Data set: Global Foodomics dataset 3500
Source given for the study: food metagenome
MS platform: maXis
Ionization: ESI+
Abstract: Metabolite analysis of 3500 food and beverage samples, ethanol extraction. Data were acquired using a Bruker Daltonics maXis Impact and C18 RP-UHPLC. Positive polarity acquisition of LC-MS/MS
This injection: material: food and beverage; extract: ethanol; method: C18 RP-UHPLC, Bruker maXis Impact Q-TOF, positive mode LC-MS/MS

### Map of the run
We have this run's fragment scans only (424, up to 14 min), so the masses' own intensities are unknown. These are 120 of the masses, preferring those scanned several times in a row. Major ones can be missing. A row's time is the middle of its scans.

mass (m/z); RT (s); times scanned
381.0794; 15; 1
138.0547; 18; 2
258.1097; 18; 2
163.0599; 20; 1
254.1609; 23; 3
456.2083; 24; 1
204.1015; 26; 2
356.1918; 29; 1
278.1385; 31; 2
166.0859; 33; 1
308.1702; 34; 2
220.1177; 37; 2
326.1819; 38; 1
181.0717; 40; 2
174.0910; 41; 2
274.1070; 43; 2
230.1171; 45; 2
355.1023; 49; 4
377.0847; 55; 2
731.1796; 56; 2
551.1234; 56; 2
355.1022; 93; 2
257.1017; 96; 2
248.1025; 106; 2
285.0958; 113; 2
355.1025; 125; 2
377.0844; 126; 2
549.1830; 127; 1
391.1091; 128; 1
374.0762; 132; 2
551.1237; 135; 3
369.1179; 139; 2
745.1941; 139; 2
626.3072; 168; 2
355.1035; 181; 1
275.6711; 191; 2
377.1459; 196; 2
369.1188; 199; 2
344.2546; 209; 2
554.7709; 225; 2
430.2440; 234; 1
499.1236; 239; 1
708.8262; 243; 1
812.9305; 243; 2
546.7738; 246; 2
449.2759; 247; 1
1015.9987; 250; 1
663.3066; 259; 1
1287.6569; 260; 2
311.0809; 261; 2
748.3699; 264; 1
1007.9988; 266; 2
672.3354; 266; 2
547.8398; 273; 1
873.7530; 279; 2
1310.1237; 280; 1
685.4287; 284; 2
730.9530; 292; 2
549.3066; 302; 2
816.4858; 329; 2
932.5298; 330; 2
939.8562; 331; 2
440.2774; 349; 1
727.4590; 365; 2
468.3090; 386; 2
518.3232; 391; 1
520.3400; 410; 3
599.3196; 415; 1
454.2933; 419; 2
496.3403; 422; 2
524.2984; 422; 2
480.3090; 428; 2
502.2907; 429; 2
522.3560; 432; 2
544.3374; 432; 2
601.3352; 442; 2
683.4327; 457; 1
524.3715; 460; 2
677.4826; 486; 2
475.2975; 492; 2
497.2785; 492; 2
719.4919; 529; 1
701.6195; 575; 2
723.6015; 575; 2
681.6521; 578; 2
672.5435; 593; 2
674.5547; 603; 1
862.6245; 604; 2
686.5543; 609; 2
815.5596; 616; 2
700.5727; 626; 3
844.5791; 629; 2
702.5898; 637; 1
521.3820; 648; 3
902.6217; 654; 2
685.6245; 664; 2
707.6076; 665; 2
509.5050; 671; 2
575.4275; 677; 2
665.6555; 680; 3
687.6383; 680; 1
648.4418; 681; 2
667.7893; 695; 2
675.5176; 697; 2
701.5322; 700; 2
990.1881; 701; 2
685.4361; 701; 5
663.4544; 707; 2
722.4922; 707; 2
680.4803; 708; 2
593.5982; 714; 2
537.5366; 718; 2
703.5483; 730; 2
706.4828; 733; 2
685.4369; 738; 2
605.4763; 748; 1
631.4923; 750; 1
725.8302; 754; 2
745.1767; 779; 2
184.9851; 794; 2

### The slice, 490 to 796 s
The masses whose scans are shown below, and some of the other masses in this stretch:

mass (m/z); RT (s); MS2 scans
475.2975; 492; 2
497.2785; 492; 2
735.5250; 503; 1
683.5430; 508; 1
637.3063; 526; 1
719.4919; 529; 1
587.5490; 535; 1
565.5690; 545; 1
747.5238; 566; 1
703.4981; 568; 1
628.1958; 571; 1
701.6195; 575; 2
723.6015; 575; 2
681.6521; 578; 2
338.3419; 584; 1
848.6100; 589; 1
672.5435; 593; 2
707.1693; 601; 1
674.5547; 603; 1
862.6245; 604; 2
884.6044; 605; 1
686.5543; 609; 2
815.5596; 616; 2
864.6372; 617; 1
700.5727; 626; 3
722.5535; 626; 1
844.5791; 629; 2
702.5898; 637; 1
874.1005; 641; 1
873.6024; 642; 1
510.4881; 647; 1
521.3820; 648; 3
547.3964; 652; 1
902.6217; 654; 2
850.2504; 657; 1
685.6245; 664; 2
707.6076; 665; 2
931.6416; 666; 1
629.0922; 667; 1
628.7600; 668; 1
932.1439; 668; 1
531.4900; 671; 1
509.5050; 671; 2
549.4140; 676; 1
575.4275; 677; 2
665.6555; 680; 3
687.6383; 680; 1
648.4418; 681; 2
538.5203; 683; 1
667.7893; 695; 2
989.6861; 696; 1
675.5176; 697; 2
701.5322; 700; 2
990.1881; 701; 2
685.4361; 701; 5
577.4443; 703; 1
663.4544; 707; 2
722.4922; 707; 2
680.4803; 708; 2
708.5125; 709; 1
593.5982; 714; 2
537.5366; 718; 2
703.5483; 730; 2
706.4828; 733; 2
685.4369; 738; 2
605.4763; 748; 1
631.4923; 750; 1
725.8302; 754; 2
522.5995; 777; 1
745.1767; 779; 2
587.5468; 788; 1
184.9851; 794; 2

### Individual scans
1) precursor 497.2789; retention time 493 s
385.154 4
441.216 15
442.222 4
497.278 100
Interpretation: Ion C32H37N2O3+, likely [M+H]+ of C32H36N2O3; structure open. A better scan would help confirm this.
Annotated peaks:
- m/z 497.278 C32H37N2O3+ precursor
- m/z 441.216 C28H29N2O3+ (C4H8 lost)
- m/z 385.154 C24H21N2O3+

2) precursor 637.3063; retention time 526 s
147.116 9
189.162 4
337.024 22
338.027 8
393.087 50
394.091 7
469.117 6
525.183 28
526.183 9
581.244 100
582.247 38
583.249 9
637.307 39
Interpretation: Best ion formula, uncertain: C33H51O8P2+.
Annotated peaks:
- m/z 637.307 C33H51O8P2+ precursor
- m/z 581.244 C29H43O8P2+ (C4H8 lost)
- m/z 469.117 C21H27O8P2+
- m/z 393.087 C15H23O8P2+
- m/z 337.024 C11H15O8P2+
- m/z 147.116 C11H15+
Possible structures for C33H50O8P2 [M+H]+ (probability):
- CC(C)(C)c1ccc(OP2(=O)OCC3(CO2)COP(=O)(Oc2ccc(C(C)(C)C)cc2C(C)(C)C)OC3)c(C(C)(C)C)c1 0.47
- none of these 0.53

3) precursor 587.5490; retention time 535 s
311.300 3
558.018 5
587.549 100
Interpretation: The ion is C36H72N2NaO2+. Another ion of the same compound would help confirm this.

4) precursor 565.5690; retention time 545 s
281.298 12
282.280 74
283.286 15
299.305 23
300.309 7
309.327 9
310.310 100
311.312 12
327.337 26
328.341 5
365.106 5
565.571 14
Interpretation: [M+H]+ of C36H72N2O2; a weak lead is N-[2-(hexadecanoylamino)ethyl]octadecanamide, CCCCCCCCCCCCCCCCCC(=O)NCCNC(=O)CCCCCCCCCCCCCCC or something close to it. Class: Fatty Acyls.
Annotated peaks:
- m/z 565.571 C36H73N2O2+ precursor
- m/z 327.337 C20H43N2O+
- m/z 310.310 C20H40NO+
- m/z 309.327 C20H41N2+
- m/z 299.305 C18H39N2O+
- m/z 282.280 C18H36NO+
Possible structures for C36H72N2O2 [M+H]+ (probability):
- N-[2-(hexadecanoylamino)ethyl]octadecanamide, CCCCCCCCCCCCCCCCCC(=O)NCCNC(=O)CCCCCCCCCCCCCCC 0.43
- none of these 0.57

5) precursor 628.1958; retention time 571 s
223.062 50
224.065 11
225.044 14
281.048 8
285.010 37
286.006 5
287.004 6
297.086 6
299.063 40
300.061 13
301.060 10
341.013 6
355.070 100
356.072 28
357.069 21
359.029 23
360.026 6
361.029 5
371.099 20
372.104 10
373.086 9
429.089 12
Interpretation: Reads as siloxane background ion.

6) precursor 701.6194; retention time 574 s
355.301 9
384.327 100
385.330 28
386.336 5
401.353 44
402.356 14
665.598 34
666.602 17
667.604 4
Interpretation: Best ion formula, uncertain: C44H81N2O4+. Class: Fatty Acyls.
Annotated peaks:
- m/z 665.598 C44H77N2O2+ (2 H2O lost)
- m/z 401.353 C26H45N2O+
- m/z 384.327 C26H42NO+
- m/z 355.301 C25H39O+
Possible structures for C44H80N2O4 [M+H]+ (probability):
- CCCCCCC(O)CCCCCCCCCCC(=O)NCc1cccc(CNC(=O)CCCCCCCCCCC(O)CCCCCC)c1 0.28
- CCCCCCC(O)CCCCCCCCCCC(=O)NCc1ccc(CNC(=O)CCCCCCCCCCC(O)CCCCCC)cc1 0.17
- CCCCCCCC(O)CCCCCCCCCC(=O)NCc1cccc(CNC(=O)CCCCCCCCCC(O)CCCCCCC)c1 0.03
- none of these 0.52

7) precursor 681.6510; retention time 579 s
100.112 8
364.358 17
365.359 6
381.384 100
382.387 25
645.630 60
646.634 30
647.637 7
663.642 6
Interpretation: [M+H]+ of C42H84N2O4; a weak lead is CCCCCCC(O)CCCCCCCCCCC(=O)NCCCCCCNC(=O)CCCCCCCCCCC(O)CCCCCC or something close to it. Class: Fatty Acyls.
Annotated peaks:
- m/z 663.642 C42H83N2O3+ (H2O lost)
- m/z 645.630 C42H81N2O2+ (2 H2O lost)
- m/z 381.384 C24H49N2O+
- m/z 364.358 C24H46NO+
- m/z 100.112 C6H14N+

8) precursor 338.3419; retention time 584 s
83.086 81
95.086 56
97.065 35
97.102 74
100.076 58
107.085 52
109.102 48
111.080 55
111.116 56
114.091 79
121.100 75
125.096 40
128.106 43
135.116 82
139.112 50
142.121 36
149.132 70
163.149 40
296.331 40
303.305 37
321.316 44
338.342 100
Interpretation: Ion C22H44NO+, likely [M+H]+ of C22H43NO; structure open. Class: Fatty Acyls.
Annotated peaks:
- m/z 338.342 C22H44NO+ precursor
- m/z 321.316 C22H41O+ (NH3 lost)
- m/z 303.305 C22H39+ (H2O + NH3 lost)
- m/z 296.331 C20H42N+ (C2H2O lost)
- m/z 163.149 C12H19+
- m/z 149.132 C11H17+
- m/z 139.112 C9H15O+
- m/z 135.116 C10H15+
- m/z 128.106 C7H14NO+
- m/z 125.096 C8H13O+
- m/z 121.100 C9H13+
- m/z 114.091 C6H12NO+
- m/z 111.116 C8H15+
- m/z 111.080 C7H11O+
- m/z 109.102 C8H13+
- m/z 107.085 C8H11+
- m/z 100.076 C5H10NO+
- m/z 97.065 C6H9O+
- m/z 95.086 C7H11+
- m/z 83.086 C6H11+

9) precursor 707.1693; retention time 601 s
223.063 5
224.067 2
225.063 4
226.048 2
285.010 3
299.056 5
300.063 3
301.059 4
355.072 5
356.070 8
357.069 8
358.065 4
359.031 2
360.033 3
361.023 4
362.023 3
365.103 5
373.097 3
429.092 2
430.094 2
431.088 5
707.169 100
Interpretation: Reads as siloxane background ion. A better scan would help confirm this.

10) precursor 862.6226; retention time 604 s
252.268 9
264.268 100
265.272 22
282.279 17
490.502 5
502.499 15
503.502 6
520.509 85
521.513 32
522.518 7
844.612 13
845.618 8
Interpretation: C46H87NO13, seen as [M+H]+: Hex2Cer 18:1;O2/16:0. Double-bond positions are not determined.
Annotated peaks:
- m/z 844.612 C46H86NO12+ (H2O lost)
- m/z 520.509 C34H66NO2+
- m/z 502.499 C34H64NO+
- m/z 282.279 C18H36NO+
- m/z 264.268 C18H34N+
- m/z 252.268 C17H34N+

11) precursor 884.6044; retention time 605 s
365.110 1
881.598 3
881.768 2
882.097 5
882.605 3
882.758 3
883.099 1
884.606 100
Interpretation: Comes out with scan 10, and the two masses fit one molecule, C46H87NO13, as [M+H]+ there and [M+Na]+ here. The ion is then C46H87NNaO13+.

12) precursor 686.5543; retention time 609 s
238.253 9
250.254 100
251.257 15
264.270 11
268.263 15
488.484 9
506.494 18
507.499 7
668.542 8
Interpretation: A weak lead: HexCer 33:1;O2, C39H75NO8, [M+H]+.
Annotated peaks:
- m/z 668.542 C39H74NO7+ (H2O lost)
- m/z 506.494 C33H64NO2+
- m/z 488.484 C33H62NO+
- m/z 268.263 C17H34NO+
- m/z 264.270 C18H34N+
- m/z 250.254 C17H32N+
- m/z 238.253 C16H32N+

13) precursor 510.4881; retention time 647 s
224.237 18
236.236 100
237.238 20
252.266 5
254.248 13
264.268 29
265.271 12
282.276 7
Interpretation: A weak lead: Cer 32:1;O2, C32H63NO3, [M+H]+.
Annotated peaks:
- m/z 264.268 C18H34N+
- m/z 254.248 C16H32NO+
- m/z 236.236 C16H30N+
- m/z 224.237 C15H30N+

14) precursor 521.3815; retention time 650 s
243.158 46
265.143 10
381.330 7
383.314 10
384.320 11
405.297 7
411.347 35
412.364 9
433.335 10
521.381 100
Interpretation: Best ion formula, uncertain: C29H54NaO6+.
Annotated peaks:
- m/z 521.381 C29H54NaO6+ precursor
- m/z 411.347 C25H47O4+
- m/z 405.297 C23H42NaO4+
- m/z 265.143 C15H21O4+
- m/z 243.158 C11H24NaO4+

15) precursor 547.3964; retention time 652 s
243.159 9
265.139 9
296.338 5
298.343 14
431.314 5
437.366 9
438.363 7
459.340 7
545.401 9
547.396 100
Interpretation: The ion is C31H56NaO6+. Another ion of the same compound would help confirm this.

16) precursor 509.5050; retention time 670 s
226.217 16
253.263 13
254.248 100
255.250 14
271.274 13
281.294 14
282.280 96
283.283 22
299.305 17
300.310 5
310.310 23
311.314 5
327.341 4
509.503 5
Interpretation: [M+H]+ of C32H64N2O2; a weak lead is N-[2-(tetradecanoylamino)ethyl]hexadecanamide, CCCCCCCCCCCCCCCC(=O)NCCNC(=O)CCCCCCCCCCCCC or something close to it. Class: Fatty Acyls.
Annotated peaks:
- m/z 509.503 C32H65N2O2+ precursor
- m/z 310.310 C20H40NO+
- m/z 299.305 C18H39N2O+
- m/z 282.280 C18H36NO+
- m/z 281.294 C18H37N2+
- m/z 271.274 C16H35N2O+
- m/z 254.248 C16H32NO+
- m/z 253.263 C16H33N2+
- m/z 226.217 C14H28NO+

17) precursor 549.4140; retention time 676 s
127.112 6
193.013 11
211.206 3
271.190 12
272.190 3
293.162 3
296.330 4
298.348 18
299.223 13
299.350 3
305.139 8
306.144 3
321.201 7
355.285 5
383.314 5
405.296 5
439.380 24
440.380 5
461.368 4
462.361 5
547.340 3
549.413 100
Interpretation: Best ion formula, uncertain: C31H58NaO6+. A better scan would help confirm this.

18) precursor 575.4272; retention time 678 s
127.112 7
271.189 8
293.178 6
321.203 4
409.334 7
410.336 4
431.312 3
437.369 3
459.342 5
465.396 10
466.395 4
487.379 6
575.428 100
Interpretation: The ion is C33H60NaO6+. Class: Glycerolipids.
Annotated peaks:
- m/z 575.428 C33H60NaO6+ precursor
- m/z 487.379 C31H51O4+
- m/z 459.342 C27H48NaO4+
- m/z 431.312 C25H44NaO4+
- m/z 321.203 C17H30NaO4+
- m/z 127.112 C8H15O+

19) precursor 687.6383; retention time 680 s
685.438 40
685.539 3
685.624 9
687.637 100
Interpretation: The ion is C42H84N2NaO3+. Another ion of the same compound would help confirm this.

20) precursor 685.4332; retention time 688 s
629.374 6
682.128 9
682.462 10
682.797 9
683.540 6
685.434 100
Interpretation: Best ion formula, uncertain: C42H63NaO4P+. Another ion of the same compound would help confirm this.

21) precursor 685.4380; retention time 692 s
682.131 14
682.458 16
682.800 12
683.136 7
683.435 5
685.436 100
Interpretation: Best ion formula, uncertain: C42H63NaO4P+. Another ion of the same compound would help confirm this.

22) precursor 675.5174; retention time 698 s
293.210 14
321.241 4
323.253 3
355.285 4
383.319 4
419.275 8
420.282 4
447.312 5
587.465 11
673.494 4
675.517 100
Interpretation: Best ion formula, uncertain: C39H72NaO7+.
Annotated peaks:
- m/z 675.517 C39H72NaO7+ precursor
- m/z 419.275 C23H40NaO5+
- m/z 355.285 C21H39O4+

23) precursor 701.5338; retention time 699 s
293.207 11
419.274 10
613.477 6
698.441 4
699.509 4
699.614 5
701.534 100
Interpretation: Best ion formula, uncertain: C41H74NaO7+. A better scan would help confirm this.

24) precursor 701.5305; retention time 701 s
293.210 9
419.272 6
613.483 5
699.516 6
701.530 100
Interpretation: Best ion formula, uncertain: C41H74NaO7+.
Annotated peaks:
- m/z 701.530 C41H74NaO7+ precursor
- m/z 613.483 C39H65O5+

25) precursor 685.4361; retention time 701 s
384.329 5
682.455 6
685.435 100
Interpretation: Best ion formula, uncertain: C42H63NaO4P+. Another ion of the same compound would help confirm this.

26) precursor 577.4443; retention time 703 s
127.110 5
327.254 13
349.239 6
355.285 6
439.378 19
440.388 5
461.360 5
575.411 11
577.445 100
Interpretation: Best ion formula, uncertain: C33H62NaO6+.
Annotated peaks:
- m/z 577.445 C33H62NaO6+ precursor
- m/z 461.360 C27H50NaO4+
- m/z 439.378 C27H51O4+
- m/z 355.285 C21H39O4+
- m/z 327.254 C19H35O4+

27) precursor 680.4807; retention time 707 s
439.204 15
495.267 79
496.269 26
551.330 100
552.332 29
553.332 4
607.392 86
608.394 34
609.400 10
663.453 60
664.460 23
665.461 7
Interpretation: [M+NH4]+ of C42H63O4P, probably Tris(2,4-di-tert-butylphenyl)phosphate, CC(C)(C)c1ccc(OP(=O)(Oc2ccc(C(C)(C)C)cc2C(C)(C)C)Oc2ccc(C(C)(C)C)cc2C(C)(C)C)c(C(C)(C)C)c1. Class: Organic phosphoric acids and derivatives.
Annotated peaks:
- m/z 664.460 C42H65O4P+•
- m/z 663.453 C42H64O4P+ (NH3 lost)
- m/z 607.392 C38H56O4P+ (C4H11N lost)
- m/z 551.330 C34H48O4P+
- m/z 495.267 C30H40O4P+
- m/z 439.204 C26H32O4P+
Possible structures for C42H63O4P [M+NH4]+ (probability):
- Tris(2,4-di-tert-butylphenyl)phosphate, CC(C)(C)c1ccc(OP(=O)(Oc2ccc(C(C)(C)C)cc2C(C)(C)C)Oc2ccc(C(C)(C)C)cc2C(C)(C)C)c(C(C)(C)C)c1 0.80
- none of these 0.20

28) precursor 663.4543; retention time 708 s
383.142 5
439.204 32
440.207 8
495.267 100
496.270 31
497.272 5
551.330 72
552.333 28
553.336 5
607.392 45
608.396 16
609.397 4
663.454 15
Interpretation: Appears at about the same time as scan 27, and together they fit one molecule, C42H63O4P, as [M+NH4]+ there and [M+H]+ here. [M+H]+, C42H63O4P, CC(C)(C)c1cc(C(C)(C)C)ccc1OP(=O)(Oc1ccc(C(C)(C)C)cc1C(C)(C)C)Oc1ccc(C(C)(C)C)cc1C(C)(C)C, Tris(2,4-di-tert-butylphenyl)phosphate [level 2].
Annotated peaks:
- m/z 663.454 C42H64O4P+ precursor
- m/z 607.392 C38H56O4P+ (C4H8 lost)
- m/z 551.330 C34H48O4P+
- m/z 495.267 C30H40O4P+
- m/z 439.204 C26H32O4P+
- m/z 383.142 C22H24O4P+

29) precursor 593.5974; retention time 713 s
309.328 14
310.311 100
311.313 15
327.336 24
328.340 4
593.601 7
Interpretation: [M+H]+ of C38H76N2O2; probably CCCCCCCCCCCCCCCCCC(=O)NCCNC(=O)CCCCCCCCCCCCCCCCC or a near isomer. Class: Fatty Acyls.
Annotated peaks:
- m/z 593.601 C38H77N2O2+ precursor
- m/z 327.336 C20H43N2O+
- m/z 310.311 C20H40NO+

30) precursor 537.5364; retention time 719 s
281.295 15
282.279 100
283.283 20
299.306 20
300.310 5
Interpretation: [M+H]+ of C34H68N2O2; a weak lead is N-[2-(hexadecanoylamino)ethyl]hexadecanamide, CCCCCCCCCCCCCCCC(=O)NCCNC(=O)CCCCCCCCCCCCCCC or something close to it. Class: Fatty Acyls.
Annotated peaks:
- m/z 299.306 C18H39N2O+
- m/z 282.279 C18H36NO+
- m/z 281.295 C18H37N2+

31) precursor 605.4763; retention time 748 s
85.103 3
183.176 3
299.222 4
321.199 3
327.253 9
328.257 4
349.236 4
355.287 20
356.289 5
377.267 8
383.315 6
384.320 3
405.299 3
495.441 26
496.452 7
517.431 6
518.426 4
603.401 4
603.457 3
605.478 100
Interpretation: The ion is C35H66NaO6+. A better scan would help confirm this.

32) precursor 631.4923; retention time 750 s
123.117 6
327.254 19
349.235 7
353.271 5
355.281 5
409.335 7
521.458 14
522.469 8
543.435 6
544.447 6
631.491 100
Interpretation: Best ion formula, uncertain: C37H68NaO6+.
Annotated peaks:
- m/z 631.491 C37H68NaO6+ precursor
- m/z 521.458 C33H61O4+
- m/z 355.281 C19H40NaO4+
- m/z 349.235 C19H34NaO4+
- m/z 327.254 C19H35O4+
- m/z 123.117 C9H15+

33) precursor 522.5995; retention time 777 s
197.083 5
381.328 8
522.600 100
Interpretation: Best ion formula, uncertain: C36H76N+. A better scan would help confirm this.

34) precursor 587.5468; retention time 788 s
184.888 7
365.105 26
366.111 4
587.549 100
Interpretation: The ion is C36H72N2NaO2+. Another ion of the same compound would help confirm this.

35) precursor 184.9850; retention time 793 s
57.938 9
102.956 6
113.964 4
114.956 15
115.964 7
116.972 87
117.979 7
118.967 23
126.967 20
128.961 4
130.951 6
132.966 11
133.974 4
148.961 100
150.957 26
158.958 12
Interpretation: Reads as inorganic or metal-containing ion.

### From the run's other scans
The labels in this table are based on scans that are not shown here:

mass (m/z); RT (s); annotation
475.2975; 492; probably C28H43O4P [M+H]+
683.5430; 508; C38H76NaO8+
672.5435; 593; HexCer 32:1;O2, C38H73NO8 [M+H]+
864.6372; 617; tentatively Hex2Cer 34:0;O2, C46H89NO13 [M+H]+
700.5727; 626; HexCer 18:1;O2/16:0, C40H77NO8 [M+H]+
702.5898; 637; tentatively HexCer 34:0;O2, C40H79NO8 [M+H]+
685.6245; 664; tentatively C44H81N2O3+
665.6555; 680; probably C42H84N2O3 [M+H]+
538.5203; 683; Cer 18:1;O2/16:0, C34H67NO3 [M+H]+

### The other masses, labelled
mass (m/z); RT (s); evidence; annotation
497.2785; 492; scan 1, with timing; probably C32H36N2O3 [M+H]+, though it may just be [M+Na]+ of the molecule that gives 475.2975 (C28H43O4P)
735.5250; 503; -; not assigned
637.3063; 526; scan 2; tentatively C33H51O8P2+
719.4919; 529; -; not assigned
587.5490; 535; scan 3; probably C36H72N2NaO2+
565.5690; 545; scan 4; tentatively N-[2-(hexadecanoylamino)ethyl]octadecanamide or an isomer, C36H72N2O2 [M+H]+, usually a lab contaminant
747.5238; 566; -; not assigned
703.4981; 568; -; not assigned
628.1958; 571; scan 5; probably a siloxane background ion
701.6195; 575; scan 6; tentatively C44H81N2O4+
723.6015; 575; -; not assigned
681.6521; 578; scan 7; tentatively CCCCCCC(O)CCCCCCCCCCC(=O)NCCCCCCNC(=O)CCCCCCCCCCC(O)CCCCCC or an isomer, C42H84N2O4 [M+H]+, usually a lab contaminant
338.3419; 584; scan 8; probably C22H43NO [M+H]+
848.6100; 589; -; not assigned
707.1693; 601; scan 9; probably a siloxane background ion
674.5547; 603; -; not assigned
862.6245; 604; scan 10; putatively Hex2Cer 18:1;O2/16:0, C46H87NO13 [M+H]+
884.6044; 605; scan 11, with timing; probably [M+Na]+ of the molecule that gives 862.6245 (putatively Hex2Cer 18:1;O2/16:0)
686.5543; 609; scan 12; tentatively HexCer 33:1;O2, C39H75NO8 [M+H]+
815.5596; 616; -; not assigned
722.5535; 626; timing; probably [M+Na]+ of the molecule that gives 700.5727 (HexCer 18:1;O2/16:0)
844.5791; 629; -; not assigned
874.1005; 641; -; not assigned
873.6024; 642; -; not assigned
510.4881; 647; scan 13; tentatively Cer 32:1;O2, C32H63NO3 [M+H]+
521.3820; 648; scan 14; tentatively C29H54NaO6+
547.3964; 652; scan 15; probably C31H56NaO6+
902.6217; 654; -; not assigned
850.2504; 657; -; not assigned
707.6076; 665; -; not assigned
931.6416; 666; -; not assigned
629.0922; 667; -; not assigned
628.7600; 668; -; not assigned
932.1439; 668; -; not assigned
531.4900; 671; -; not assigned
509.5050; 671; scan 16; tentatively N-[2-(tetradecanoylamino)ethyl]hexadecanamide or an isomer, C32H64N2O2 [M+H]+, usually a lab contaminant
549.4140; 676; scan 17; tentatively C31H58NaO6+
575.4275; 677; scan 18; C33H60NaO6+
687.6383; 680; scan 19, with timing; probably [M+Na]+ of the molecule that gives 665.6555 (C42H84N2O3)
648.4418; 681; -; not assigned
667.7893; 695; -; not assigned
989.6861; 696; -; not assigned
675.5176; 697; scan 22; tentatively C39H72NaO7+
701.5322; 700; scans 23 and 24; tentatively C41H74NaO7+
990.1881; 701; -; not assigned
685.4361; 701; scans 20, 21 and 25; tentatively C42H63NaO4P+
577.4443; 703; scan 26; tentatively C33H62NaO6+
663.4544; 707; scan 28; putatively Tris(2,4-di-tert-butylphenyl)phosphate, C42H63O4P [M+H]+, usually a lab contaminant
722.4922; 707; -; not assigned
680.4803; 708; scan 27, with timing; probably [M+NH4]+ of the molecule that gives 663.4544 (putatively Tris(2,4-di-tert-butylphenyl)phosphate), usually a lab contaminant
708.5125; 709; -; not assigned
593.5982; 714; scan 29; likely CCCCCCCCCCCCCCCCCC(=O)NCCNC(=O)CCCCCCCCCCCCCCCCC or an isomer, C38H76N2O2 [M+H]+, usually a lab contaminant
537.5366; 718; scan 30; tentatively N-[2-(hexadecanoylamino)ethyl]hexadecanamide or an isomer, C34H68N2O2 [M+H]+, usually a lab contaminant
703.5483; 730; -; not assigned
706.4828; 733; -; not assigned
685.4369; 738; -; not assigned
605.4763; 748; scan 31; probably C35H66NaO6+
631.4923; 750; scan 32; tentatively C37H68NaO6+
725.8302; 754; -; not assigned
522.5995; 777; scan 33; tentatively C36H76N+
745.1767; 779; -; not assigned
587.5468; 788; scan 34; probably C36H72N2NaO2+
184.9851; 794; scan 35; probably an inorganic or metal-containing ion

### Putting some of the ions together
- At 604 s, 2 masses probably come from one molecule, putatively Hex2Cer 18:1;O2/16:0 (C46H87NO13): 862.6245 [M+H]+ and 884.6044 [M+Na]+.
- At 626 s, 2 masses probably come from one molecule, HexCer 18:1;O2/16:0 (C40H77NO8): 700.5727 [M+H]+ and 722.5535 [M+Na]+.
- At 680 s, 2 masses probably come from one molecule, C42H84N2O3: 665.6555 [M+H]+ and 687.6383 [M+Na]+.
- At 707 s, 2 masses probably come from one molecule, putatively Tris(2,4-di-tert-butylphenyl)phosphate (C42H63O4P), usually a lab contaminant: 663.4544 [M+H]+ and 680.4803 [M+NH4]+.